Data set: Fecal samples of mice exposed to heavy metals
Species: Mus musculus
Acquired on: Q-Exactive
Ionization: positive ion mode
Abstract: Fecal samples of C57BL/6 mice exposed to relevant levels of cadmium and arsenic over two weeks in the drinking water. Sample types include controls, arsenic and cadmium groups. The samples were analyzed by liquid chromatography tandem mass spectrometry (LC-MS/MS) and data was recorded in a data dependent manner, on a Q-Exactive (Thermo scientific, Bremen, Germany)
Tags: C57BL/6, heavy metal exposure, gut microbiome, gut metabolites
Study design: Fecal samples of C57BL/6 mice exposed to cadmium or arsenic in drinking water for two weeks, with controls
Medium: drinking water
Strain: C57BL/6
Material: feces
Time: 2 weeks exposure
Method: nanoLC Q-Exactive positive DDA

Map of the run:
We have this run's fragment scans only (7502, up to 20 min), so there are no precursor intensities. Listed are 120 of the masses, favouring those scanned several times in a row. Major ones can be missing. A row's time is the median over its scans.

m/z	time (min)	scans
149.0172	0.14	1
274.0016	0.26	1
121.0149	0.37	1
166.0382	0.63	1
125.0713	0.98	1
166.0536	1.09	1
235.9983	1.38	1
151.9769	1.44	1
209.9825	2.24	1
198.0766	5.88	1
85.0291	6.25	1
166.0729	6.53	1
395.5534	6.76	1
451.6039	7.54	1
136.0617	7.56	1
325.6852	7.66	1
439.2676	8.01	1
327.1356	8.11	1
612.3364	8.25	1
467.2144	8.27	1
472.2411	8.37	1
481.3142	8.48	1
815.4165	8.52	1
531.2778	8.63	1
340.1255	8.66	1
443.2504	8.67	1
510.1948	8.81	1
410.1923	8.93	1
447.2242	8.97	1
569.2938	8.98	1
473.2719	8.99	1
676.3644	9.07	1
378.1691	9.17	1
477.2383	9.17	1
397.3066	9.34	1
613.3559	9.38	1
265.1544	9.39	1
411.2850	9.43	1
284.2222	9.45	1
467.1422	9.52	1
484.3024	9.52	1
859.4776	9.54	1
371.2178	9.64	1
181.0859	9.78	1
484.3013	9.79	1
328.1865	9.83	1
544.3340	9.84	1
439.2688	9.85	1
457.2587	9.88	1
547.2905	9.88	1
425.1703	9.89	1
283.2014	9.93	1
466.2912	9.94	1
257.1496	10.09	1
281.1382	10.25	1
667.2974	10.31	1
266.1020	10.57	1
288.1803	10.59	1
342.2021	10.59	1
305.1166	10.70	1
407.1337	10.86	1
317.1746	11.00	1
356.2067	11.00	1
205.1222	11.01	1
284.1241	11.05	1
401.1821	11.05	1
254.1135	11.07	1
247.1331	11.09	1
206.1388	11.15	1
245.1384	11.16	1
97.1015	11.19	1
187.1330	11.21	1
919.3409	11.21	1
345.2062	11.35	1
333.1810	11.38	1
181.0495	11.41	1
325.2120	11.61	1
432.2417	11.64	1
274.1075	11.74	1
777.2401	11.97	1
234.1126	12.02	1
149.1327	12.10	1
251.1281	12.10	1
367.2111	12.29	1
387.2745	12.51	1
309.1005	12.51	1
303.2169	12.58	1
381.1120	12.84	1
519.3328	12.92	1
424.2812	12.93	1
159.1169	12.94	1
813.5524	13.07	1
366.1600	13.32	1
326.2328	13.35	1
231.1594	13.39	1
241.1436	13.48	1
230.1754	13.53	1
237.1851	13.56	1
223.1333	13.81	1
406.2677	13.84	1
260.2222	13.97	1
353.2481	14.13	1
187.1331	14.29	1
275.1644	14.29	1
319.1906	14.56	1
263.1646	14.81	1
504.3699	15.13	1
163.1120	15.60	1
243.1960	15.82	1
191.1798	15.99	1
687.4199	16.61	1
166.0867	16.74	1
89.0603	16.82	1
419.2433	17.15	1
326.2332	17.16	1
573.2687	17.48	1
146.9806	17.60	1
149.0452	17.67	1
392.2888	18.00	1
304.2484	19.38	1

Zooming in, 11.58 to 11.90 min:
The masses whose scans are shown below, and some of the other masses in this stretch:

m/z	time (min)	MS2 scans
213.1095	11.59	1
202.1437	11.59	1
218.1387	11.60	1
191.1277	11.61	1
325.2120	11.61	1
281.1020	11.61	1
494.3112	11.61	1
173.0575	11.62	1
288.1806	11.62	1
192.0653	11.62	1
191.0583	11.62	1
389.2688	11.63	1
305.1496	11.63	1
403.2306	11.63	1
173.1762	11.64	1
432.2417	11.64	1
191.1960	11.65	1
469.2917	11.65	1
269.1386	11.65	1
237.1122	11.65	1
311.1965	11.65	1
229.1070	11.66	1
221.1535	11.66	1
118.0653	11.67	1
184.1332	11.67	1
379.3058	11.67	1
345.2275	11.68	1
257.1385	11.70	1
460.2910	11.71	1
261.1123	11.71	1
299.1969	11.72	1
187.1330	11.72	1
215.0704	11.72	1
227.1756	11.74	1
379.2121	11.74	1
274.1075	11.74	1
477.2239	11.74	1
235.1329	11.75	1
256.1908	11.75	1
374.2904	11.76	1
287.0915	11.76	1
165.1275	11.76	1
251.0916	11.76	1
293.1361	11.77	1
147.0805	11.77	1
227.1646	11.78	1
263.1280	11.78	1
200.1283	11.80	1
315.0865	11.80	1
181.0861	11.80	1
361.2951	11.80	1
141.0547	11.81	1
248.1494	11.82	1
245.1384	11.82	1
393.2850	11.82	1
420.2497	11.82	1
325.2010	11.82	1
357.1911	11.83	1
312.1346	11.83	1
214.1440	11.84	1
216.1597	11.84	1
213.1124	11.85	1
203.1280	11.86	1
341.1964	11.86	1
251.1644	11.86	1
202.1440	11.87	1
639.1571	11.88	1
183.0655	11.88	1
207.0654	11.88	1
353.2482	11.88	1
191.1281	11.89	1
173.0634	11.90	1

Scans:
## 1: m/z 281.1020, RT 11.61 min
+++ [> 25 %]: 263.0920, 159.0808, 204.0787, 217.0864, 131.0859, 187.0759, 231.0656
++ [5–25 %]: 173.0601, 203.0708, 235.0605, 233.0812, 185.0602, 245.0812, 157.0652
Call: C14H17O6+; most likely C14H16O6 as [M+H]+. No structure assigned. (p = 0.84).
Peak formulas, by exact mass: 131.0859 = C10H11+ (loss of C4H6O6) | 157.0652 = C11H9O+ (loss of C3H8O5) | 159.0808 = C11H11O+ (loss of C3H6O5) | 173.0601 = C11H9O2+ (loss of C3H8O4) | 185.0602 = C12H9O2+ | 187.0759 = C12H11O2+ (loss of C2H6O4) | 203.0708 = C12H11O3+ (loss of C2H6O3) | 204.0787 = C12H12O3+• | 217.0864 = C13H13O3+ (loss of CH2O2 + H2O) | 231.0656 = C13H11O4+ | 233.0812 = C13H13O4+ (loss of CH4O2) | 235.0605 = C12H11O5+ (loss of C2H6O) | 245.0812 = C14H13O4+ (loss of 2 H2O) | 263.0920 = C14H15O5+ (loss of H2O)

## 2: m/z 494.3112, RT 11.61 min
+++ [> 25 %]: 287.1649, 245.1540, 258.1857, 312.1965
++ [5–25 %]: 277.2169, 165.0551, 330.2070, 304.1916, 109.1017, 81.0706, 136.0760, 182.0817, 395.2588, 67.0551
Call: C27H44NO7+; most likely C27H43NO7 as [M+H]+. No structure assigned. (p = 0.87).
Peak formulas, by exact mass: 67.0551 = C5H7+ | 81.0706 = C6H9+ | 109.1017 = C8H13+ | 136.0760 = C8H10NO+ | 165.0551 = C9H9O3+ | 182.0817 = C9H12NO3+ | 245.1540 = C16H21O2+ | 258.1857 = C17H24NO+ | 277.2169 = C18H29O2+ | 287.1649 = C18H23O3+ | 304.1916 = C18H26NO3+ (loss of C9H18O4) | 330.2070 = C20H28NO3+ (loss of C7H16O4) | 395.2588 = C26H35O3+

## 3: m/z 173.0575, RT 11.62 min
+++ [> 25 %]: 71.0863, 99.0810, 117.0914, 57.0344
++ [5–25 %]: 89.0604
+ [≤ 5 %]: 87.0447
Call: Composition C9H10NaO2+; not identified further. This ion alone may not settle the call. Some main peaks are unassigned, so the spectrum may be mixed.

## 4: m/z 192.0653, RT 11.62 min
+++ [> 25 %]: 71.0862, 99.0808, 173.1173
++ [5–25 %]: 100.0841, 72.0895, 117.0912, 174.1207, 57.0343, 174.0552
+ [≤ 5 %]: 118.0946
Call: Tentative composition C10H10NO3+. A better scan would help confirm this. Some main peaks are unassigned, so the spectrum may be mixed.

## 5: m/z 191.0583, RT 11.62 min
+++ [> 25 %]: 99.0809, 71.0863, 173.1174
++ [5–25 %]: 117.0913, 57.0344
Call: Fragments with one fitting formula: 99.0809 C6H11O+, 71.0863 C5H11+, 57.0344 C3H5O+.

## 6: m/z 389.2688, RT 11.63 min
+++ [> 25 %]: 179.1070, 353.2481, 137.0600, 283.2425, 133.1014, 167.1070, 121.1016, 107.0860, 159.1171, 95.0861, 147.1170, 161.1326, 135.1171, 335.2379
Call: Mass differences fit 2 H2O to 353.2481, 3 H2O to 335.2379. Fragments with one fitting formula: 161.1326 C12H17+, 159.1171 C12H15+, 147.1170 C11H15+, 135.1171 C10H15+, 133.1014 C10H13+, 121.1016 C9H13+, 107.0860 C8H11+, 95.0861 C7H11+.

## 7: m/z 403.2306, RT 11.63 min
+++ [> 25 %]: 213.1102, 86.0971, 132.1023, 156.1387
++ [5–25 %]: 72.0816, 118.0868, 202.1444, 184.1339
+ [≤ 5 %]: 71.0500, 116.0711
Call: Fragments with one fitting formula: 118.0868 C5H12NO2+, 86.0971 C5H12N+, 72.0816 C4H10N+.

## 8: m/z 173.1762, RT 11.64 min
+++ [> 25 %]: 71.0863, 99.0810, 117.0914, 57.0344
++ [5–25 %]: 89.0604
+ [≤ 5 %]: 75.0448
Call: Unknown.

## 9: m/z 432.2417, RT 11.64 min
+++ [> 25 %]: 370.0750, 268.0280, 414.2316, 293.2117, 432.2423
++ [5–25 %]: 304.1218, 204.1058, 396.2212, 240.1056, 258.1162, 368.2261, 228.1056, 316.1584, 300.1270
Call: C21H38NO6S+; most likely C21H37NO6S as [M+H]+. No structure assigned. (p = 0.85).
Peak formulas, by exact mass: 204.1058 = C9H18NO2S+ | 228.1056 = C11H18NO2S+ | 240.1056 = C12H18NO2S+ (loss of C9H20O4) | 258.1162 = C12H20NO3S+ (loss of C9H18O3) | 293.2117 = C18H29O3+ (loss of C3H9NO3S) | 300.1270 = C14H22NO4S+ (loss of C7H16O2) | 304.1218 = C13H22NO5S+ (loss of C8H16O) | 316.1584 = C15H26NO4S+ (loss of C6H12O2) | 368.2261 = C20H34NO3S+ (loss of CH2O2 + H2O) | 396.2212 = C21H34NO4S+ (loss of 2 H2O) | 414.2316 = C21H36NO5S+ (loss of H2O) | 432.2423 = precursor

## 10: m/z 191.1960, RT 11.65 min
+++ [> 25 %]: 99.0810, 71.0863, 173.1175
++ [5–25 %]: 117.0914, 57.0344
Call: No confident match or formula.

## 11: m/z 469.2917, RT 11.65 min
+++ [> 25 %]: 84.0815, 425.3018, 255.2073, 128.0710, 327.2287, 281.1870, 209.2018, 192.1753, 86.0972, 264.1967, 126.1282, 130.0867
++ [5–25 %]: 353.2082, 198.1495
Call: Tentative composition C24H41N2O7+. (p = 0.63).
Peak formulas, by exact mass: 84.0815 = C5H10N+ | 86.0972 = C5H12N+ | 126.1282 = C8H16N+ | 128.0710 = C6H10NO2+ | 130.0867 = C6H12NO2+ | 192.1753 = C13H22N+ | 198.1495 = C11H20NO2+ | 209.2018 = C13H25N2+ | 255.2073 = C14H27N2O2+ | 264.1967 = C16H26NO2+ | 281.1870 = C15H25N2O3+ (loss of C9H16O4) | 327.2287 = C17H31N2O4+ (loss of C7H10O3) | 353.2082 = C18H29N2O5+ (loss of C6H12O2) | 425.3018 = C23H41N2O5+ (loss of CO2)

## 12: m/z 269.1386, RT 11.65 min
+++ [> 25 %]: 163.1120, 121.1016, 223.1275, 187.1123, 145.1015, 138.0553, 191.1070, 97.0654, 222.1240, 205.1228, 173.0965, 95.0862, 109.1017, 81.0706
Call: Mass differences fit CH2O2 + H2O to 205.1228. Fragments with one fitting formula: 145.1015 C11H13+, 121.1016 C9H13+, 109.1017 C8H13+, 97.0654 C6H9O+, 95.0862 C7H11+, 81.0706 C6H9+.

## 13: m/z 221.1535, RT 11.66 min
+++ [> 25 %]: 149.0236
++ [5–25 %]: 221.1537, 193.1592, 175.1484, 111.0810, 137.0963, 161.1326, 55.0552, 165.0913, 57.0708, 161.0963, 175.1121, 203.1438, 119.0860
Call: Composition C14H21O2+; not identified further. Some main peaks are unassigned, so the spectrum may be mixed.

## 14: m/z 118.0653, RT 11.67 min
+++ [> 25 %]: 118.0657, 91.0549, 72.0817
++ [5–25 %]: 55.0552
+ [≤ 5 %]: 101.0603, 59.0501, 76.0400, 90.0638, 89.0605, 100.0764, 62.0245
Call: Composition C8H8N+; not identified further. (p = 0.97).
Peak formulas, by exact mass: 91.0549 = C7H7+ (loss of HCN)

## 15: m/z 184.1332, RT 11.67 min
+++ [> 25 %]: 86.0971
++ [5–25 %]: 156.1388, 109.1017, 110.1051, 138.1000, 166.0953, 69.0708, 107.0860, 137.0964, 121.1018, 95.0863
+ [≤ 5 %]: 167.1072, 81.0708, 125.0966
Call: C10H18NO2+; most likely C10H17NO2 as [M+H]+. No structure assigned. (p = 0.80).
Peak formulas, by exact mass: 69.0708 = C5H9+ (loss of C5H9NO2) | 81.0708 = C6H9+ (loss of C4H9NO2) | 86.0971 = C5H12N+ (loss of C5H6O2) | 95.0863 = C7H11+ (loss of C3H7NO2) | 107.0860 = C8H11+ (loss of C2H7NO2) | 109.1017 = C8H13+ (loss of C2H5NO2) | 121.1018 = C9H13+ (loss of CH5NO2) | 125.0966 = C8H13O+ (loss of C2H5NO) | 137.0964 = C9H13O+ (loss of CH5NO) | 156.1388 = C9H18NO+ (loss of CO) | 167.1072 = C10H15O2+ (loss of NH3)

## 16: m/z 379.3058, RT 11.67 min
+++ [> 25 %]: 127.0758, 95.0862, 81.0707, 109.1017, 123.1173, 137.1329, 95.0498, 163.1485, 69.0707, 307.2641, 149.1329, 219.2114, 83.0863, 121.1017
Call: Ranked ion formulas (unconfirmed): C20H43O6+ 0.61. The first would be C20H42O6 as [M+H]+. Under C20H43O6+: assigned product ions: 307.2641 C20H35O2+, 163.1485 C12H19+, 149.1329 C11H17+, 137.1329 C10H17+, 127.0758 C7H11O2+, 123.1173 C9H15+, 121.1017 C9H13+, 109.1017 C8H13+, 95.0862 C7H11+, 95.0498 C6H7O+, 83.0863 C6H11+, 81.0707 C6H9+, 69.0707 C5H9+.

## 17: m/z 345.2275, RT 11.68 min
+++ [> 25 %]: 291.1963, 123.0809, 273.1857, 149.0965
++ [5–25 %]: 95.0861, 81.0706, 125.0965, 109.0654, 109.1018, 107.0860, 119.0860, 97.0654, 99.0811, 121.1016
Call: Mass differences fit 3 H2O to 291.1963. Fragments with one fitting formula: 121.1016 C9H13+, 119.0860 C9H11+, 109.1018 C8H13+, 109.0654 C7H9O+, 107.0860 C8H11+, 99.0811 C6H11O+, 97.0654 C6H9O+, 95.0861 C7H11+, 81.0706 C6H9+.

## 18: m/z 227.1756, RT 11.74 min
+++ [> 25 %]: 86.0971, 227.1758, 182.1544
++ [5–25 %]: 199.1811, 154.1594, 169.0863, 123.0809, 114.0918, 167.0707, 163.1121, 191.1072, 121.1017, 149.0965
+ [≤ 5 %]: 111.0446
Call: C12H23N2O2+; most likely C12H22N2O2 as [M+H]+. No structure assigned. (p = 0.97). Likely class: Carboxylic acids and derivatives.
Peak formulas, by exact mass: 86.0971 = C5H12N+ (loss of C7H11NO2) | 111.0446 = C6H7O2+ (loss of C6H16N2) | 114.0918 = C6H12NO+ (loss of C6H11NO) | 121.1017 = C9H13+ (loss of C3H10N2O2) | 123.0809 = C8H11O+ (loss of C4H12N2O) | 149.0965 = C10H13O+ | 154.1594 = C10H20N+ (loss of C2H3NO2) | 163.1121 = C11H15O+ | 182.1544 = C11H20NO+ (loss of CH3NO) | 199.1811 = C11H23N2O+ (loss of CO) | 227.1758 = precursor
Chance of each structure for C12H22N2O2 [M+H]+: Cyclo(L-leucyl-leucyl), CC(C)CC1NC(=O)C(CC(C)C)NC1=O: 0.33 | Cyclo-(Leu-Ile), CCC(C)C1N=C(O)C(CC(C)C)N=C1O: 0.16 | cyclo(L-isoleucyl-isoleucyl), CCC(C)C1NC(=O)C(C(C)CC)NC1=O: 0.07 | other: 0.44

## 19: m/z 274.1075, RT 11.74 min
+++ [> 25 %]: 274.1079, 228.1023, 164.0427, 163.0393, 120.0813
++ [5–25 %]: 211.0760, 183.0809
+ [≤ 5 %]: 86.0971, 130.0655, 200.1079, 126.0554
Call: C15H16NO4+; most likely C15H15NO4 as [M+H]+. No structure assigned. (p = 0.86). Likely class: Carboxylic acids and derivatives. A better scan would help confirm this.
Peak formulas, by exact mass: 120.0813 = C8H10N+ (loss of C7H6O4) | 126.0554 = C6H8NO2+ (loss of C9H8O2) | 130.0655 = C9H8N+ (loss of C6H8O4) | 163.0393 = C9H7O3+ (loss of C6H9NO) | 183.0809 = C13H11O+ (loss of C2H5NO3) | 200.1079 = C13H14NO+ (loss of C2H2O3) | 211.0760 = C14H11O2+ (loss of CH5NO2) | 228.1023 = C14H14NO2+ (loss of CH2O2) | 274.1079 = precursor

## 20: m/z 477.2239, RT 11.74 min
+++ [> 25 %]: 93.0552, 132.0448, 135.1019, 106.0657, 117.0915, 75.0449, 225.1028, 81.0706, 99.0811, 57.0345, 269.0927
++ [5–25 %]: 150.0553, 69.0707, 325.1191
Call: C24H33N2O8+; most likely C24H32N2O8 as [M+H]+. No structure assigned. (p = 0.73). Likely class: Benzene and substituted derivatives.
Peak formulas, by exact mass: 57.0345 = C3H5O+ | 69.0707 = C5H9+ | 75.0449 = C3H7O2+ | 81.0706 = C6H9+ | 93.0552 = C3H9O3+ | 99.0811 = C6H11O+ | 106.0657 = C7H8N+ | 117.0915 = C6H13O2+ | 132.0448 = C8H6NO+ | 135.1019 = C6H15O3+ | 150.0553 = C8H8NO2+ | 225.1028 = C14H13N2O+ | 269.0927 = C15H13N2O3+

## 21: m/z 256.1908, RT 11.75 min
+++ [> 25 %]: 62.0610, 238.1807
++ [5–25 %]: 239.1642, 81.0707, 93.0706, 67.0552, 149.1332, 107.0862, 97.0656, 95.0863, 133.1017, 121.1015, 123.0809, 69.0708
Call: A weak lead: NAE 12:2;O, C14H25NO3, [M+H]+. (p = 0.53).
Peak formulas, by exact mass: 62.0610 = C2H8NO+ (loss of C12H18O2) | 67.0552 = C5H7+ (loss of C9H19NO3) | 69.0708 = C5H9+ (loss of C9H17NO3) | 81.0707 = C6H9+ (loss of C8H17NO3) | 93.0706 = C7H9+ (loss of C7H17NO3) | 95.0863 = C7H11+ (loss of C7H15NO3) | 97.0656 = C6H9O+ (loss of C8H17NO2) | 107.0862 = C8H11+ (loss of C6H15NO3) | 121.1015 = C9H13+ (loss of C5H13NO3) | 123.0809 = C8H11O+ (loss of C6H15NO2) | 133.1017 = C10H13+ | 149.1332 = C11H17+ (loss of C3H9NO3) | 238.1807 = C14H24NO2+ (loss of H2O) | 239.1642 = C14H23O3+ (loss of NH3)

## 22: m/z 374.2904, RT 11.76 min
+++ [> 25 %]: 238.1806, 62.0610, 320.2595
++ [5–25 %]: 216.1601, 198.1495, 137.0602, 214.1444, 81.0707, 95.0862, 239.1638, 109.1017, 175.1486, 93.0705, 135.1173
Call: Composition C20H40NO5+; not identified further. (p = 0.99).
Peak formulas, by exact mass: 62.0610 = C2H8NO+ | 81.0707 = C6H9+ | 93.0705 = C7H9+ | 95.0862 = C7H11+ | 109.1017 = C8H13+ | 135.1173 = C10H15+ | 137.0602 = C8H9O2+ | 175.1486 = C13H19+ | 198.1495 = C11H20NO2+ (loss of C9H20O3) | 214.1444 = C11H20NO3+ (loss of C9H20O2) | 216.1601 = C11H22NO3+ (loss of C9H18O2) | 320.2595 = C20H34NO2+ (loss of 3 H2O)

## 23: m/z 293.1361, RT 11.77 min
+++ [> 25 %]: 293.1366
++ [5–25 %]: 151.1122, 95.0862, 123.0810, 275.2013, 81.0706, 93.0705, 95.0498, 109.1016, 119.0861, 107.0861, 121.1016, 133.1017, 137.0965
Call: C14H22NaO5+; most likely C14H22O5 as [M+Na]+. No structure assigned. (p = 0.74).
Peak formulas, by exact mass: 81.0706 = C6H9+ | 93.0705 = C7H9+ | 95.0498 = C6H7O+ (loss of C8H15NaO4) | 95.0862 = C7H11+ (loss of C7H11NaO5) | 107.0861 = C8H11+ (loss of C6H11NaO5) | 109.1016 = C8H13+ (loss of C6H9NaO5) | 119.0861 = C9H11+ (loss of C5H11NaO5) | 121.1016 = C9H13+ (loss of C5H9NaO5) | 123.0810 = C8H11O+ (loss of C6H11NaO4) | 133.1017 = C10H13+ (loss of C4H9NaO5) | 137.0965 = C9H13O+ (loss of C5H9NaO4) | 151.1122 = C10H15O+ (loss of C4H7NaO4) | 293.1366 = precursor

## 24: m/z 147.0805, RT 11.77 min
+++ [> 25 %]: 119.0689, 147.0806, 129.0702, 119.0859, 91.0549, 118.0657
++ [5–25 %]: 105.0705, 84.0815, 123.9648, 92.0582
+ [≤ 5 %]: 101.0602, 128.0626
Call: Composition C10H11O+; not identified further. (p = 1.00).
Peak formulas, by exact mass: 91.0549 = C7H7+ (loss of C3H4O) | 105.0705 = C8H9+ (loss of C2H2O) | 119.0859 = C9H11+ (loss of CO) | 129.0702 = C10H9+ (loss of H2O) | 147.0806 = precursor
Chance of each structure for C10H10O [M+H]+: 2-Methyl-3-phenyl-2-propenal, CC(C=O)=Cc1ccccc1: 0.07 | 2-Phenyl-2-butenal, CC=C(C=O)c1ccccc1: 0.07 | other: 0.86

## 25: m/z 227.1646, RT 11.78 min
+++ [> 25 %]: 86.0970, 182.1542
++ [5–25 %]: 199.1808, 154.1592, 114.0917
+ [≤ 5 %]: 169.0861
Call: Fragments with one fitting formula: 154.1592 C10H20N+.

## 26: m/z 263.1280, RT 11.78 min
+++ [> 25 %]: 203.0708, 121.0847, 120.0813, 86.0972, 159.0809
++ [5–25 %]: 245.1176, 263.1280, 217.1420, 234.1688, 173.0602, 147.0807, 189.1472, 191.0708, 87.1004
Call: Mass differences fit H2O to 245.1176. Fragments with one fitting formula: 120.0813 C8H10N+, 86.0972 C5H12N+.

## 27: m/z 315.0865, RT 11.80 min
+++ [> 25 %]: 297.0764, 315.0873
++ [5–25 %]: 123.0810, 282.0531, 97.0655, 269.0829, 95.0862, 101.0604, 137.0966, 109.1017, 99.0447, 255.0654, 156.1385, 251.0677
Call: C17H15O6+; most likely C17H14O6 as [M+H]+. No structure assigned. (p = 0.86).
Peak formulas, by exact mass: 97.0655 = C6H9O+ | 99.0447 = C5H7O2+ | 101.0604 = C5H9O2+ | 255.0654 = C15H11O4+ (loss of C2H4O2) | 269.0829 = C16H13O4+ (loss of CH2O2) | 282.0531 = C16H10O5+• | 297.0764 = C17H13O5+ (loss of H2O) | 315.0873 = precursor

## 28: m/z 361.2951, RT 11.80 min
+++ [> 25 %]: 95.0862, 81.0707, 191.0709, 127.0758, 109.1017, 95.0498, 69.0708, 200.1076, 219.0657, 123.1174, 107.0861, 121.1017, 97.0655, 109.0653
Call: Fragments with one fitting formula: 123.1174 C9H15+, 121.1017 C9H13+, 109.1017 C8H13+, 107.0861 C8H11+, 97.0655 C6H9O+, 95.0862 C7H11+, 95.0498 C6H7O+, 81.0707 C6H9+, 69.0708 C5H9+.

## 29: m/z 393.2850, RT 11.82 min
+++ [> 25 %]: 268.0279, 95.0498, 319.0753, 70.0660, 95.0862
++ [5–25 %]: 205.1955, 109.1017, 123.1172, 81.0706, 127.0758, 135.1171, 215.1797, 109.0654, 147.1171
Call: Fragments with one fitting formula: 147.1171 C11H15+, 135.1171 C10H15+, 123.1172 C9H15+, 109.1017 C8H13+, 109.0654 C7H9O+, 95.0862 C7H11+, 95.0498 C6H7O+, 81.0706 C6H9+, 70.0660 C4H8N+.

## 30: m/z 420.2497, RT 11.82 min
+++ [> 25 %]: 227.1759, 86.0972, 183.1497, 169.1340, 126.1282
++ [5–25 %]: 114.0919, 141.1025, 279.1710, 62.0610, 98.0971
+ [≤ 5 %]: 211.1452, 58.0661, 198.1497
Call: C22H34N3O5+; most likely C22H33N3O5 as [M+H]+. No structure assigned. (p = 0.80).
Peak formulas, by exact mass: 58.0661 = C3H8N+ | 62.0610 = C2H8NO+ | 86.0972 = C5H12N+ | 98.0971 = C6H12N+ | 114.0919 = C6H12NO+ | 126.1282 = C8H16N+ | 141.1025 = C7H13N2O+ | 169.1340 = C9H17N2O+ | 183.1497 = C10H19N2O+ | 198.1497 = C11H20NO2+ | 211.1452 = C11H19N2O2+ | 227.1759 = C12H23N2O2+ (loss of C10H11NO3) | 279.1710 = C15H23N2O3+ (loss of C7H11NO2)
Chance of each structure for C22H33N3O5 [M+H]+: CCCCC(NC=O)C(=O)NC(CC(C)C)C(=O)NC(Cc1ccccc1)C(=O)O: 0.38 | CC(=O)N(C(=O)C(N)CC(C)C)C(C(=O)NC(Cc1ccccc1)C(=O)O)C(C)C: 0.06 | CCCCC(NC=O)C(=O)NC(CC(C)C)C(=O)N(c1ccccc1)C(C)C(=O)O: 0.05 | other: 0.51

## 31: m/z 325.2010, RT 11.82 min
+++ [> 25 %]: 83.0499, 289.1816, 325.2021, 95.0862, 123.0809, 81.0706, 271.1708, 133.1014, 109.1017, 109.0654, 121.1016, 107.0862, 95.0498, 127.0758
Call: Mass differences fit 2 H2O to 289.1816, 3 H2O to 271.1708. Fragments with one fitting formula: 133.1014 C10H13+, 121.1016 C9H13+, 109.1017 C8H13+, 109.0654 C7H9O+, 107.0862 C8H11+, 95.0862 C7H11+, 95.0498 C6H7O+, 83.0499 C5H7O+, 81.0706 C6H9+.

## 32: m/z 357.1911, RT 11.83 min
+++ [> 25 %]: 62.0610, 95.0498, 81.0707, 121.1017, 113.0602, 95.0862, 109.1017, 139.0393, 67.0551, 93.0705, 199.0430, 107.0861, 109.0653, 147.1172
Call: Fragments with one fitting formula: 147.1172 C11H15+, 121.1017 C9H13+, 113.0602 C6H9O2+, 109.1017 C8H13+, 109.0653 C7H9O+, 107.0861 C8H11+, 95.0862 C7H11+, 95.0498 C6H7O+, 93.0705 C7H9+, 81.0707 C6H9+, 67.0551 C5H7+, 62.0610 C2H8NO+.

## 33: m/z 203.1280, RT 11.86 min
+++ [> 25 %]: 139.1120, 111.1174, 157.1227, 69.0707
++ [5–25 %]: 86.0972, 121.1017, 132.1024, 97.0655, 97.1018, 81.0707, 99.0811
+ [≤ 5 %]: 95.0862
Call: Mass differences fit CH2O2 to 157.1227, CH2O2 + H2O to 139.1120. Fragments with one fitting formula: 111.1174 C8H15+, 99.0811 C6H11O+, 97.1018 C7H13+, 97.0655 C6H9O+, 86.0972 C5H12N+, 81.0707 C6H9+, 69.0707 C5H9+.

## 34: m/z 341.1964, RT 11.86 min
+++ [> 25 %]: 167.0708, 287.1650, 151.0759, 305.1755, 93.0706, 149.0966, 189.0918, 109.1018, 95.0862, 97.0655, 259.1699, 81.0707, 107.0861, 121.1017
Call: Mass differences fit 2 H2O to 305.1755, 3 H2O to 287.1650. Fragments with one fitting formula: 121.1017 C9H13+, 109.1018 C8H13+, 107.0861 C8H11+, 97.0655 C6H9O+, 95.0862 C7H11+, 93.0706 C7H9+, 81.0707 C6H9+.

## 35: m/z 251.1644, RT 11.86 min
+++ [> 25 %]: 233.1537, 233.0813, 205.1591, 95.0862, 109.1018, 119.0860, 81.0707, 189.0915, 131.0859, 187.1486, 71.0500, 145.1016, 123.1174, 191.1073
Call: C15H23O3+; most likely C15H22O3 as [M+H]+. No structure assigned. (p = 0.89).
Peak formulas, by exact mass: 71.0500 = C4H7O+ (loss of C11H16O2) | 81.0707 = C6H9+ (loss of C9H14O3) | 95.0862 = C7H11+ (loss of C8H12O3) | 109.1018 = C8H13+ (loss of C7H10O3) | 119.0860 = C9H11+ (loss of C6H12O3) | 123.1174 = C9H15+ (loss of C6H8O3) | 131.0859 = C10H11+ (loss of C5H12O3) | 145.1016 = C11H13+ (loss of C4H10O3) | 187.1486 = C14H19+ (loss of CH2O2 + H2O) | 189.0915 = C12H13O2+ | 191.1073 = C12H15O2+ (loss of C3H8O) | 205.1591 = C14H21O+ (loss of CH2O2) | 233.1537 = C15H21O2+ (loss of H2O)
Chance of each structure for C15H22O3 [M+H]+: CC(C)=C1CCC2(C)CC3OC3(C(=O)O)CCC12: 0.05 | 14-hydroxy-6,12-muuroloadien-15-oic acid, C=C(CO)C1CCC(C)C2CCC(C(=O)O)=CC12: 0.04 | Dendocarbin A, CC1(C)CCCC2(C)C3C(=CCC12)C(=O)OC3O: 0.03 | other: 0.88

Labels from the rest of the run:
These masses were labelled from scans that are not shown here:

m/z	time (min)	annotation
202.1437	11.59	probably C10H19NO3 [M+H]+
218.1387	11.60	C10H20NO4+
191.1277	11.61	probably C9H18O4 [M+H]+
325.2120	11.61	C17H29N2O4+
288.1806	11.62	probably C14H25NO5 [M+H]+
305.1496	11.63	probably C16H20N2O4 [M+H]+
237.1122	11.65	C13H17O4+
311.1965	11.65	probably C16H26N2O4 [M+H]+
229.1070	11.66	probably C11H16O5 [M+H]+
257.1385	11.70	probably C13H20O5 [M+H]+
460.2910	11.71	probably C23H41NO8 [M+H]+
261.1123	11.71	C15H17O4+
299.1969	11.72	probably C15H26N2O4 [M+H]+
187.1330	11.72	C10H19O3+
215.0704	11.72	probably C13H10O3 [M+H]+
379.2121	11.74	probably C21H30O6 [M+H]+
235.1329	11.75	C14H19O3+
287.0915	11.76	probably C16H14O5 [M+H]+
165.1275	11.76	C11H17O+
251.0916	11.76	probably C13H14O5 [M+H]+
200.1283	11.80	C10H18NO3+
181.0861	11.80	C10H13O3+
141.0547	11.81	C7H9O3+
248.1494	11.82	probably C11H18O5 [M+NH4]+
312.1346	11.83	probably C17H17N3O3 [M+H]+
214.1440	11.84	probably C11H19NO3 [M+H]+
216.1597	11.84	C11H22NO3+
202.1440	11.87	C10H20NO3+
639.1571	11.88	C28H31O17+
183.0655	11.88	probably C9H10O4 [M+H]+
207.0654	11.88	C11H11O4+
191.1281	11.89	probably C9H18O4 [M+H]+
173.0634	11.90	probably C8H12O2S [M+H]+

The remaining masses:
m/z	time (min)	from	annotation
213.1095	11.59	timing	probably [M+Na]+ of the molecule that gives 191.1277 (C9H18O4)
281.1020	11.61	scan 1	probably C14H16O6 [M+H]+
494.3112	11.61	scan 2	probably C27H43NO7 [M+H]+
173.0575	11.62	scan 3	probably C9H10NaO2+ (the spectrum may be mixed)
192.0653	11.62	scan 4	tentatively C10H10NO3+ (the spectrum may be mixed)
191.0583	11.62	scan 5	unknown
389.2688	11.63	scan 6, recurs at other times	unknown (perhaps background, or a peak's tail)
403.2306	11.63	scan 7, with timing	probably [2M+Na]+ of the molecule that gives 191.1277 (C9H18O4)
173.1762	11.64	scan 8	unknown
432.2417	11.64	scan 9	probably C21H37NO6S [M+H]+
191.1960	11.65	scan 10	unknown
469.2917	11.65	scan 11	tentatively C24H41N2O7+
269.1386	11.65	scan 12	unknown
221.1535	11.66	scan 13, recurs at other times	probably C14H21O2+ (the spectrum may be mixed) (perhaps background, or a peak's tail)
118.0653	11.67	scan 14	C8H8N+
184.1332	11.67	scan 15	probably C10H17NO2 [M+H]+
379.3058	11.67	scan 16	unknown
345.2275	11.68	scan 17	unknown
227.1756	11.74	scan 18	probably C12H22N2O2 [M+H]+
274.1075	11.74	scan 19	probably C15H15NO4 [M+H]+
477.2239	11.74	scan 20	probably C24H32N2O8 [M+H]+
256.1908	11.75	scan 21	tentatively NAE 12:2;O, C14H25NO3 [M+H]+
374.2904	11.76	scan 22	C20H40NO5+
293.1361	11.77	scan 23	probably C14H22O5 [M+Na]+
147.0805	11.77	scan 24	C10H11O+
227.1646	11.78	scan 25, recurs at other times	unknown (perhaps background, or a peak's tail)
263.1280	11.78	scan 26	unknown
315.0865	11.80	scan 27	probably C17H14O6 [M+H]+
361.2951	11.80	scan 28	unknown
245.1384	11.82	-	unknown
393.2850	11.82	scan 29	unknown
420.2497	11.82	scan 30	probably C22H33N3O5 [M+H]+
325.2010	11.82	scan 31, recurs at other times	unknown (perhaps background, or a peak's tail)
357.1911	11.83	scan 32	unknown
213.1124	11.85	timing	probably [M+H-H2O]+ of the molecule that gives 248.1494 (C11H18O5)
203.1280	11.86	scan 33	unknown
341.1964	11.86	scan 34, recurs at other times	unknown (perhaps background, or a peak's tail)
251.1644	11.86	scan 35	probably C15H22O3 [M+H]+
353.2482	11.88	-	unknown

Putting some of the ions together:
- At 11.61 min, 3 masses probably come from one molecule, C9H18O4: 191.1277 [M+H]+, 213.1095 [M+Na]+ and 403.2306 [2M+Na]+.
- At 11.82 min, 2 masses probably come from one molecule, C11H18O5: 248.1494 [M+NH4]+ and 213.1124 [M+H-H2O]+.